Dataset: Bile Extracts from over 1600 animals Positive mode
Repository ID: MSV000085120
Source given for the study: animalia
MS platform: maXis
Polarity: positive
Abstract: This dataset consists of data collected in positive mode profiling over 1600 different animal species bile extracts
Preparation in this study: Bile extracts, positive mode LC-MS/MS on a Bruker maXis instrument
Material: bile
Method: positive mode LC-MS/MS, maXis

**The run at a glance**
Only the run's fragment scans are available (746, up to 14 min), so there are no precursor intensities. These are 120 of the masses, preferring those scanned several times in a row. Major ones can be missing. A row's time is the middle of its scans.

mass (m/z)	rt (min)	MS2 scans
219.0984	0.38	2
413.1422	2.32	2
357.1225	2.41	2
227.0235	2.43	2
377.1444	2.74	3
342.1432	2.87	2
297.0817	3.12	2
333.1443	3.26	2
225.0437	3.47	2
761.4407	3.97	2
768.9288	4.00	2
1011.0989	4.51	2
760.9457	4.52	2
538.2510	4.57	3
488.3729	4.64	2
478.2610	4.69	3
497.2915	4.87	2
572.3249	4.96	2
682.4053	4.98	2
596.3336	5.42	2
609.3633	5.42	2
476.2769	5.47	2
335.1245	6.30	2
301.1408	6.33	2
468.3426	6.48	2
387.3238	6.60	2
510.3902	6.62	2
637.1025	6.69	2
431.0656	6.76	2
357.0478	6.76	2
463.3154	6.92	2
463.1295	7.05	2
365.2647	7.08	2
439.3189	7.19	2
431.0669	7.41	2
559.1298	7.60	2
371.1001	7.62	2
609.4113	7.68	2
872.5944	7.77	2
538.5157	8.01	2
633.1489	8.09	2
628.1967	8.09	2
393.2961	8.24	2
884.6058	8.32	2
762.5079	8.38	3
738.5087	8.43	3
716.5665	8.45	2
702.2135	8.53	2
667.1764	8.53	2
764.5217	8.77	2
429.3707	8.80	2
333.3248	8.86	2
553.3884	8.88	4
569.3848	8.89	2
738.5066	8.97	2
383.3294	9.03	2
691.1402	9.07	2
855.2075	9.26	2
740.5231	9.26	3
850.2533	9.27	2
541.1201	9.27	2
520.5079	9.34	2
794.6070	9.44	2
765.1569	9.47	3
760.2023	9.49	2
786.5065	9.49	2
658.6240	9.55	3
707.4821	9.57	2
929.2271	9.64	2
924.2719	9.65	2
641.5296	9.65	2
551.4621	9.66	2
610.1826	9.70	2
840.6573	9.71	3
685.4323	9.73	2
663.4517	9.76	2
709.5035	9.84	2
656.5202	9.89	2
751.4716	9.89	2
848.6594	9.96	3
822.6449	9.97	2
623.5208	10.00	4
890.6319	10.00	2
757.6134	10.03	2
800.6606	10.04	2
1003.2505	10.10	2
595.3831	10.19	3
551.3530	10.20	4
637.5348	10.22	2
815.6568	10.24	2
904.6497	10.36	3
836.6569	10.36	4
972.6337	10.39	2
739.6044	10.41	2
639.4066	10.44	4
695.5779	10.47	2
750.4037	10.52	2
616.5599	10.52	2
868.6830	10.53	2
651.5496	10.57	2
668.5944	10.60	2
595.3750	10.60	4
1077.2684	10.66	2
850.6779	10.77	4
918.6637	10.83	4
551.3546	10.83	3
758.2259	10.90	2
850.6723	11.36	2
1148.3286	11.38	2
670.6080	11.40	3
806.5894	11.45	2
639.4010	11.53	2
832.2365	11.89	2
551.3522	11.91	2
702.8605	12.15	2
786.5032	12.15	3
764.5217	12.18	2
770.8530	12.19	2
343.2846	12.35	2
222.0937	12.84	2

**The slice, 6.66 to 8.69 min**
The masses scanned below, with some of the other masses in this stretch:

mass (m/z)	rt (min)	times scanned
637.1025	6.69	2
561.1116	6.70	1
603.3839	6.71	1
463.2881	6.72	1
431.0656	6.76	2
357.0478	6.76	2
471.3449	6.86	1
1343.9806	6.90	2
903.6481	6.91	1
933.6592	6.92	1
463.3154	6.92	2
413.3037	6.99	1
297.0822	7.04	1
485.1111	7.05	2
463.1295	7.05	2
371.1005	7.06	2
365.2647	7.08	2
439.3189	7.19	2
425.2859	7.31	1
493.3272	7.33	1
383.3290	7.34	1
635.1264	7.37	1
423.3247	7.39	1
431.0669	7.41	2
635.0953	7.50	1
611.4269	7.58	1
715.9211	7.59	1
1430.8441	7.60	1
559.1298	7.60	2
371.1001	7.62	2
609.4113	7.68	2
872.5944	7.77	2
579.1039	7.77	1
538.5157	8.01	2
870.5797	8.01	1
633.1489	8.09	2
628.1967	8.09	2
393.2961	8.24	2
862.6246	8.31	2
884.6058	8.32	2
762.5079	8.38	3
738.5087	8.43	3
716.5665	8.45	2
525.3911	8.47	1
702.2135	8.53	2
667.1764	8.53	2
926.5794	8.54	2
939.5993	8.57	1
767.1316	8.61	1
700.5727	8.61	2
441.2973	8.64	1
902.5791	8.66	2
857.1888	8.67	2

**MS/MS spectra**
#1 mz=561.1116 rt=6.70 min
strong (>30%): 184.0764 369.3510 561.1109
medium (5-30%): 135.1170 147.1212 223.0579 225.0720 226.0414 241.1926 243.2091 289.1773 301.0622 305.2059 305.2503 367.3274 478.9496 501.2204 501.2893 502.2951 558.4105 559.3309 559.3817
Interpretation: By mass alone: 135.1170 C10H15+.

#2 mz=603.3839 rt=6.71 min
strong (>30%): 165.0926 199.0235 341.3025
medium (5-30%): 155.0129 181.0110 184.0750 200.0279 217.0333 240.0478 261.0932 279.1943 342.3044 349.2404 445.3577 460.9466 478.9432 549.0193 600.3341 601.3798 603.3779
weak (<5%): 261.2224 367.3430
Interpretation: Tentative composition C33H56NaO8+. This scan alone may not settle the call. Estimated probability 0.71.
Annotated peaks: m/z 261.2224 C18H29O+ | m/z 261.0932 C9H18NaO7+ | m/z 199.0235 C8H7O6+ | m/z 181.0110 C6H6NaO5+

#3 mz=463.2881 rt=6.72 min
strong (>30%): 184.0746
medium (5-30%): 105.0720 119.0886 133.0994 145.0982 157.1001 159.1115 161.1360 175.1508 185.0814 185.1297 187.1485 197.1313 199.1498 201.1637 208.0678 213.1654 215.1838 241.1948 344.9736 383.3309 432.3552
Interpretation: No confident match or formula.

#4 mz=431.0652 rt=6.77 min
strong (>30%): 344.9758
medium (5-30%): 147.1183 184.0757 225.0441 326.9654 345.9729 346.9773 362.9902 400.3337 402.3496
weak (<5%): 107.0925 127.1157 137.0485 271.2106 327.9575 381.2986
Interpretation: Likely inorganic or metal-containing ion. This scan alone may not settle the call. Estimated probability 0.73.

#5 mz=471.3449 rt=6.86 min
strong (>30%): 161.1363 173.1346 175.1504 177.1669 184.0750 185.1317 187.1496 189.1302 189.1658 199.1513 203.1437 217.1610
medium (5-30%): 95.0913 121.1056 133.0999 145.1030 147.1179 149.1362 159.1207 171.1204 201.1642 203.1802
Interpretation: By mass alone: 147.1179 C11H15+.

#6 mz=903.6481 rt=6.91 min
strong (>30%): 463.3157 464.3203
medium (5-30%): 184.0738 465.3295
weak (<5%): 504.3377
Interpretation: Tentative composition C58H88NaO6+.

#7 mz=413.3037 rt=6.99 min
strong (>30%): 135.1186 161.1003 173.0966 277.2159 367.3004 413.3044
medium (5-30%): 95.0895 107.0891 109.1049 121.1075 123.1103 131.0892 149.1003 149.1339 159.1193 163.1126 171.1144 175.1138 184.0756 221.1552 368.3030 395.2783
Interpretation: Tentative composition C27H41O3+. This scan alone may not settle the call.

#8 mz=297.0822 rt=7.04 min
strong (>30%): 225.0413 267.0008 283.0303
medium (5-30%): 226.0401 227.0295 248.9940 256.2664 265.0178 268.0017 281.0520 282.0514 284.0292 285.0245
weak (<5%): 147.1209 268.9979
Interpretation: Likely siloxane background ion. Estimated probability 0.64.

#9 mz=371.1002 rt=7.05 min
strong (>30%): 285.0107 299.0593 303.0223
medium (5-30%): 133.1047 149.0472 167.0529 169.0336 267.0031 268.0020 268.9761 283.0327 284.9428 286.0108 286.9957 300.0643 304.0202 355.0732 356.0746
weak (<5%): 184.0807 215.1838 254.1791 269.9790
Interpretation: Likely siloxane background ion. Estimated probability 0.95.

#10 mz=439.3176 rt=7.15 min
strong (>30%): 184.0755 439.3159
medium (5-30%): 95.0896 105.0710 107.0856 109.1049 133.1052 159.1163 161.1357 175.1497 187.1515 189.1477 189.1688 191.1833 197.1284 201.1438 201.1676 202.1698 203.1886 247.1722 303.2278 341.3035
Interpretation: By mass alone: 159.1163 C12H15+, 107.0856 C8H11+, 105.0710 C8H9+.

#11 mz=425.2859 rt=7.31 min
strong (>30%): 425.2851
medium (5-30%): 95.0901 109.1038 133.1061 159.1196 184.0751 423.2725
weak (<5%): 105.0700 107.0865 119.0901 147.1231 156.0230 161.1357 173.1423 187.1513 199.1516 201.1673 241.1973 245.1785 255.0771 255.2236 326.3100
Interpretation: By mass alone: 107.0865 C8H11+, 105.0700 C8H9+.

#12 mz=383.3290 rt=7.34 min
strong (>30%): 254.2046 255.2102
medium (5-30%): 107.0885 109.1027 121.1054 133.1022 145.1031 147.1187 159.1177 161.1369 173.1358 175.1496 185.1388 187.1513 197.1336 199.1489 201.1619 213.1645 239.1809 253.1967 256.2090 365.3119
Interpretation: Candidate ion formulas, none certain: C27H43O+ 0.66. If C27H43O+: assigned product ions: 255.2102 C19H27+, 253.1967 C19H25+, 239.1809 C18H23+, 213.1645 C16H21+, 199.1489 C15H19+, 197.1336 C15H17+, 159.1177 C12H15+, 133.1022 C10H13+.

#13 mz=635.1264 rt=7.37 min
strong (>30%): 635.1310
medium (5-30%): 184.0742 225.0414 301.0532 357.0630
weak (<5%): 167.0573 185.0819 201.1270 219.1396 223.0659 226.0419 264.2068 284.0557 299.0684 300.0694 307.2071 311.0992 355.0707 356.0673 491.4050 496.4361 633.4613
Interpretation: Likely siloxane background ion. This scan alone may not settle the call. Estimated probability 0.93.

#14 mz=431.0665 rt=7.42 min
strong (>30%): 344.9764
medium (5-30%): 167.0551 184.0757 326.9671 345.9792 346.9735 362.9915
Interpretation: Likely inorganic or metal-containing ion. Estimated probability 0.80.

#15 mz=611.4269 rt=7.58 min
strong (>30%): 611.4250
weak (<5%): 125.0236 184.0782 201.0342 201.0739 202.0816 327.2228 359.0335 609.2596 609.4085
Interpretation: Tentative composition C36H60NaO6+. Estimated probability 0.72.
Annotated peaks: m/z 611.4250 C36H60NaO6+ (precursor) | m/z 201.0739 C7H14NaO5+ | m/z 125.0236 C6H5O3+

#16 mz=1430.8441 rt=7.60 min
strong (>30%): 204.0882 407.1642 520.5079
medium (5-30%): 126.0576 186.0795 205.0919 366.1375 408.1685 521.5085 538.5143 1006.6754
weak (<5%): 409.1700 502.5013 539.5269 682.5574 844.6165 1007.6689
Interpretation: Likely formula C68H123N3O28 ([M+H]+, ion C68H124N3O28+). Estimated probability 0.97. Class: Sphingolipids.
Possible structures for C68H123N3O28 [M+H]+ (probability): Forssman d18:1/16:0, CCCCCCCCCCCCCC=CC(O)C(COC1OC(CO)C(OC2OC(CO)C(OC3OC(CO)C(O)C(OC4OC(CO)C(O)C(OC5OC(CO)C(O)C(O)C5NC(C)=O)C4NC(C)=O)C3O)C(O)C2O)C(O)C1O)NC(=O)CCCCCCCCCCCCCCC (0.19) | i-Forssman d18:1/16:0, CCCCCCCCCCCCCC=CC(O)C(COC1OC(CO)C(OC2OC(CO)C(O)C(OC3OC(CO)C(O)C(OC4OC(CO)C(O)C(OC5OC(CO)C(O)C(O)C5NC(C)=O)C4NC(C)=O)C3O)C2O)C(O)C1O)NC(=O)CCCCCCCCCCCCCCC (0.17) | CCCCCCCCCCCCCC=CC(O)C(COC1OC(CO)C(OC2OC(CO)C(OC3OC(CO)C(O)C(OC4OC(COC5OC(CO)C(O)C(O)C5NC(C)=O)C(O)C(O)C4NC(C)=O)C3O)C(O)C2O)C(O)C1O)NC(=O)CCCCCCCCCCCCCCC (0.04) | other (0.60)
Annotated peaks: m/z 1006.6754 C51H96N3O16+ | m/z 502.5013 C34H64NO+ | m/z 366.1375 C9H24N3O12+ | m/z 204.0882 C8H14NO5+

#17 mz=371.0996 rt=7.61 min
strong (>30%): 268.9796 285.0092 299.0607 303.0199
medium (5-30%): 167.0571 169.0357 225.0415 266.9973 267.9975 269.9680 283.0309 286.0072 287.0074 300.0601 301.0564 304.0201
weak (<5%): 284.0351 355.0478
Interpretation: Likely siloxane background ion. Estimated probability 0.95.

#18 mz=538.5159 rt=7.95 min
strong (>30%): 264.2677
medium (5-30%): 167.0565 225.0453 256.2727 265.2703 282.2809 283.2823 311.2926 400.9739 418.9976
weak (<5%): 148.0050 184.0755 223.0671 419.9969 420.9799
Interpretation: The fragments point to ceramide: Cer 18:1;O2/16:0, C34H67NO3, [M+H]+.
Annotated peaks: m/z 282.2809 C18H36NO+ | m/z 264.2677 C18H34N+

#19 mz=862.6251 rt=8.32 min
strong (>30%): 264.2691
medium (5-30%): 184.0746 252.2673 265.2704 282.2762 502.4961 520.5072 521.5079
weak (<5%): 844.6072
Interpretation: [M+H]+ of Hex2Cer 18:1;O2/16:0, C46H87NO13; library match, given at the level the spectrum supports.
Annotated peaks: m/z 520.5072 C34H66NO2+ | m/z 502.4961 C34H64NO+ | m/z 264.2691 C18H34N+ | m/z 252.2673 C17H34N+

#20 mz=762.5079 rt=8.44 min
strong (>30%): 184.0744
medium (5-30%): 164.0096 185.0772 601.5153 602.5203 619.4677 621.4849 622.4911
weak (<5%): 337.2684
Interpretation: Composition C43H73NO8P+; not identified further. Estimated probability 0.94. Class: Glycerophospholipids.
Annotated peaks: m/z 184.0744 C5H15NO4P+

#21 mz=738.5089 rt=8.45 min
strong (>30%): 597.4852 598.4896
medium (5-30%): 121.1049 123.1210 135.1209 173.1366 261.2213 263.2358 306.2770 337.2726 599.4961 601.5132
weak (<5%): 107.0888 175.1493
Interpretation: Lipid: PE 36:5 (C41H72NO8P, [M+H]+).
Annotated peaks: m/z 337.2726 C21H37O3+ | m/z 263.2358 C18H31O+ | m/z 261.2213 C18H29O+ | m/z 175.1493 C13H19+

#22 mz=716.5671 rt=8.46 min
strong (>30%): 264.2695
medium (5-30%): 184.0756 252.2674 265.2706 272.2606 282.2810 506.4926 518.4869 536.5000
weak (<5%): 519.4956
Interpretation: Likely formula C40H77NO9 ([M+H]+, ion C40H78NO9+). Estimated probability 0.98. Class: Sphingolipids.
Annotated peaks: m/z 519.4956 C38H63+ | m/z 518.4869 C38H62+• | m/z 506.4926 C33H64NO2+ | m/z 282.2810 C18H36NO+ | m/z 272.2606 C16H34NO2+ | m/z 264.2695 C18H34N+ | m/z 252.2674 C17H34N+ | m/z 184.0756 C12H10NO+

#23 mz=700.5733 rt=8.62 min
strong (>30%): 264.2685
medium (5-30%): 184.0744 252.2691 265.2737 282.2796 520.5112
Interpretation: [M+H]+ of HexCer 18:1;O2/16:0, C40H77NO8 (rule-based lipid annotation).
Annotated peaks: m/z 520.5112 C34H66NO2+ | m/z 282.2796 C18H36NO+ | m/z 264.2685 C18H34N+ | m/z 252.2691 C17H34N+

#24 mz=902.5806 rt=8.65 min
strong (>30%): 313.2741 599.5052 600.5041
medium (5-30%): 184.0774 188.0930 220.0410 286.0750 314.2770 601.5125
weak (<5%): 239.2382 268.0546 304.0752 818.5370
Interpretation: Likely formula C47H84NO13P ([M+H]+, ion C47H85NO13P+). Estimated probability 0.93.
Possible structures for C47H84NO13P [M+H]+ (probability): CCCCCC=CCC=CCCCCCCCC(=O)OCC(COP(=O)(O)OCCNCC1(O)OCC(O)C(O)C1O)OC(=O)CCCCCCCC=CCC=CCCCCC (in silico) (0.22) | other (0.78)
Annotated peaks: m/z 599.5052 C39H67O4+ | m/z 313.2741 C19H37O3+ | m/z 239.2382 C16H31O+ | m/z 188.0930 C8H14NO4+

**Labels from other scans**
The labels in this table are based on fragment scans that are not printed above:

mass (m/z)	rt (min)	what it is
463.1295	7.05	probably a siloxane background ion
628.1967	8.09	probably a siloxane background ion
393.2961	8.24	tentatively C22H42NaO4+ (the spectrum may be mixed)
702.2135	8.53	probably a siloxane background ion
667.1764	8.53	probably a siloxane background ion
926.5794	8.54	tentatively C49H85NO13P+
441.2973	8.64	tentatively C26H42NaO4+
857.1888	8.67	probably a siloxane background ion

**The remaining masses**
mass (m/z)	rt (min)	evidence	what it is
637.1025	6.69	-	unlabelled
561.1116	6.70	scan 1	unlabelled
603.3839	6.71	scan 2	tentatively C33H56NaO8+
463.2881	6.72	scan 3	unlabelled
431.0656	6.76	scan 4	probably an inorganic or metal-containing ion
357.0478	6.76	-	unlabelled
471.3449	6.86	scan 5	unlabelled
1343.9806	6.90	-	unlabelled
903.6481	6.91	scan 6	tentatively C58H88NaO6+
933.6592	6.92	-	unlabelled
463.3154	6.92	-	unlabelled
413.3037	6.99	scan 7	tentatively C27H41O3+
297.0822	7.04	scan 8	probably a siloxane background ion
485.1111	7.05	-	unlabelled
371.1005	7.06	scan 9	probably a siloxane background ion
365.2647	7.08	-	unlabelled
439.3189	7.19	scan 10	unlabelled
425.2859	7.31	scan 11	unlabelled
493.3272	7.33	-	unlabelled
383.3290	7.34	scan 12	unlabelled
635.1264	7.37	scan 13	probably a siloxane background ion
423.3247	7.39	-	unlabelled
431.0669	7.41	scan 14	probably an inorganic or metal-containing ion
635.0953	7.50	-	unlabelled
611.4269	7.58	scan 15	tentatively C36H60NaO6+
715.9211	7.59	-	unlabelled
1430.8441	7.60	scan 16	probably C68H123N3O28 [M+H]+
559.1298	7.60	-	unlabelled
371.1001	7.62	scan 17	probably a siloxane background ion
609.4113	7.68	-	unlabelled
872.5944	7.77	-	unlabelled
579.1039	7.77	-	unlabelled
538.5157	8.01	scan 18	Cer 18:1;O2/16:0, C34H67NO3 [M+H]+
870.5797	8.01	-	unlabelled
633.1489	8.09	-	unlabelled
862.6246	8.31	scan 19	putatively Hex2Cer 18:1;O2/16:0, C46H87NO13 [M+H]+
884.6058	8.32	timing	probably [M+Na]+ of the molecule that gives 862.6246 (putatively Hex2Cer 18:1;O2/16:0)
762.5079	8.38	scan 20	C43H73NO8P+
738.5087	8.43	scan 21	PE 36:5, C41H72NO8P [M+H]+
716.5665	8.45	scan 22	probably C40H77NO9 [M+H]+
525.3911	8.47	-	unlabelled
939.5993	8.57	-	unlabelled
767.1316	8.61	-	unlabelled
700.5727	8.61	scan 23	HexCer 18:1;O2/16:0, C40H77NO8 [M+H]+
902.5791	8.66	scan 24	probably C47H84NO13P [M+H]+

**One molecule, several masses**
- At 8.31 min, 2 masses probably come from one molecule, putatively Hex2Cer 18:1;O2/16:0 (C46H87NO13): 862.6246 [M+H]+ and 884.6058 [M+Na]+.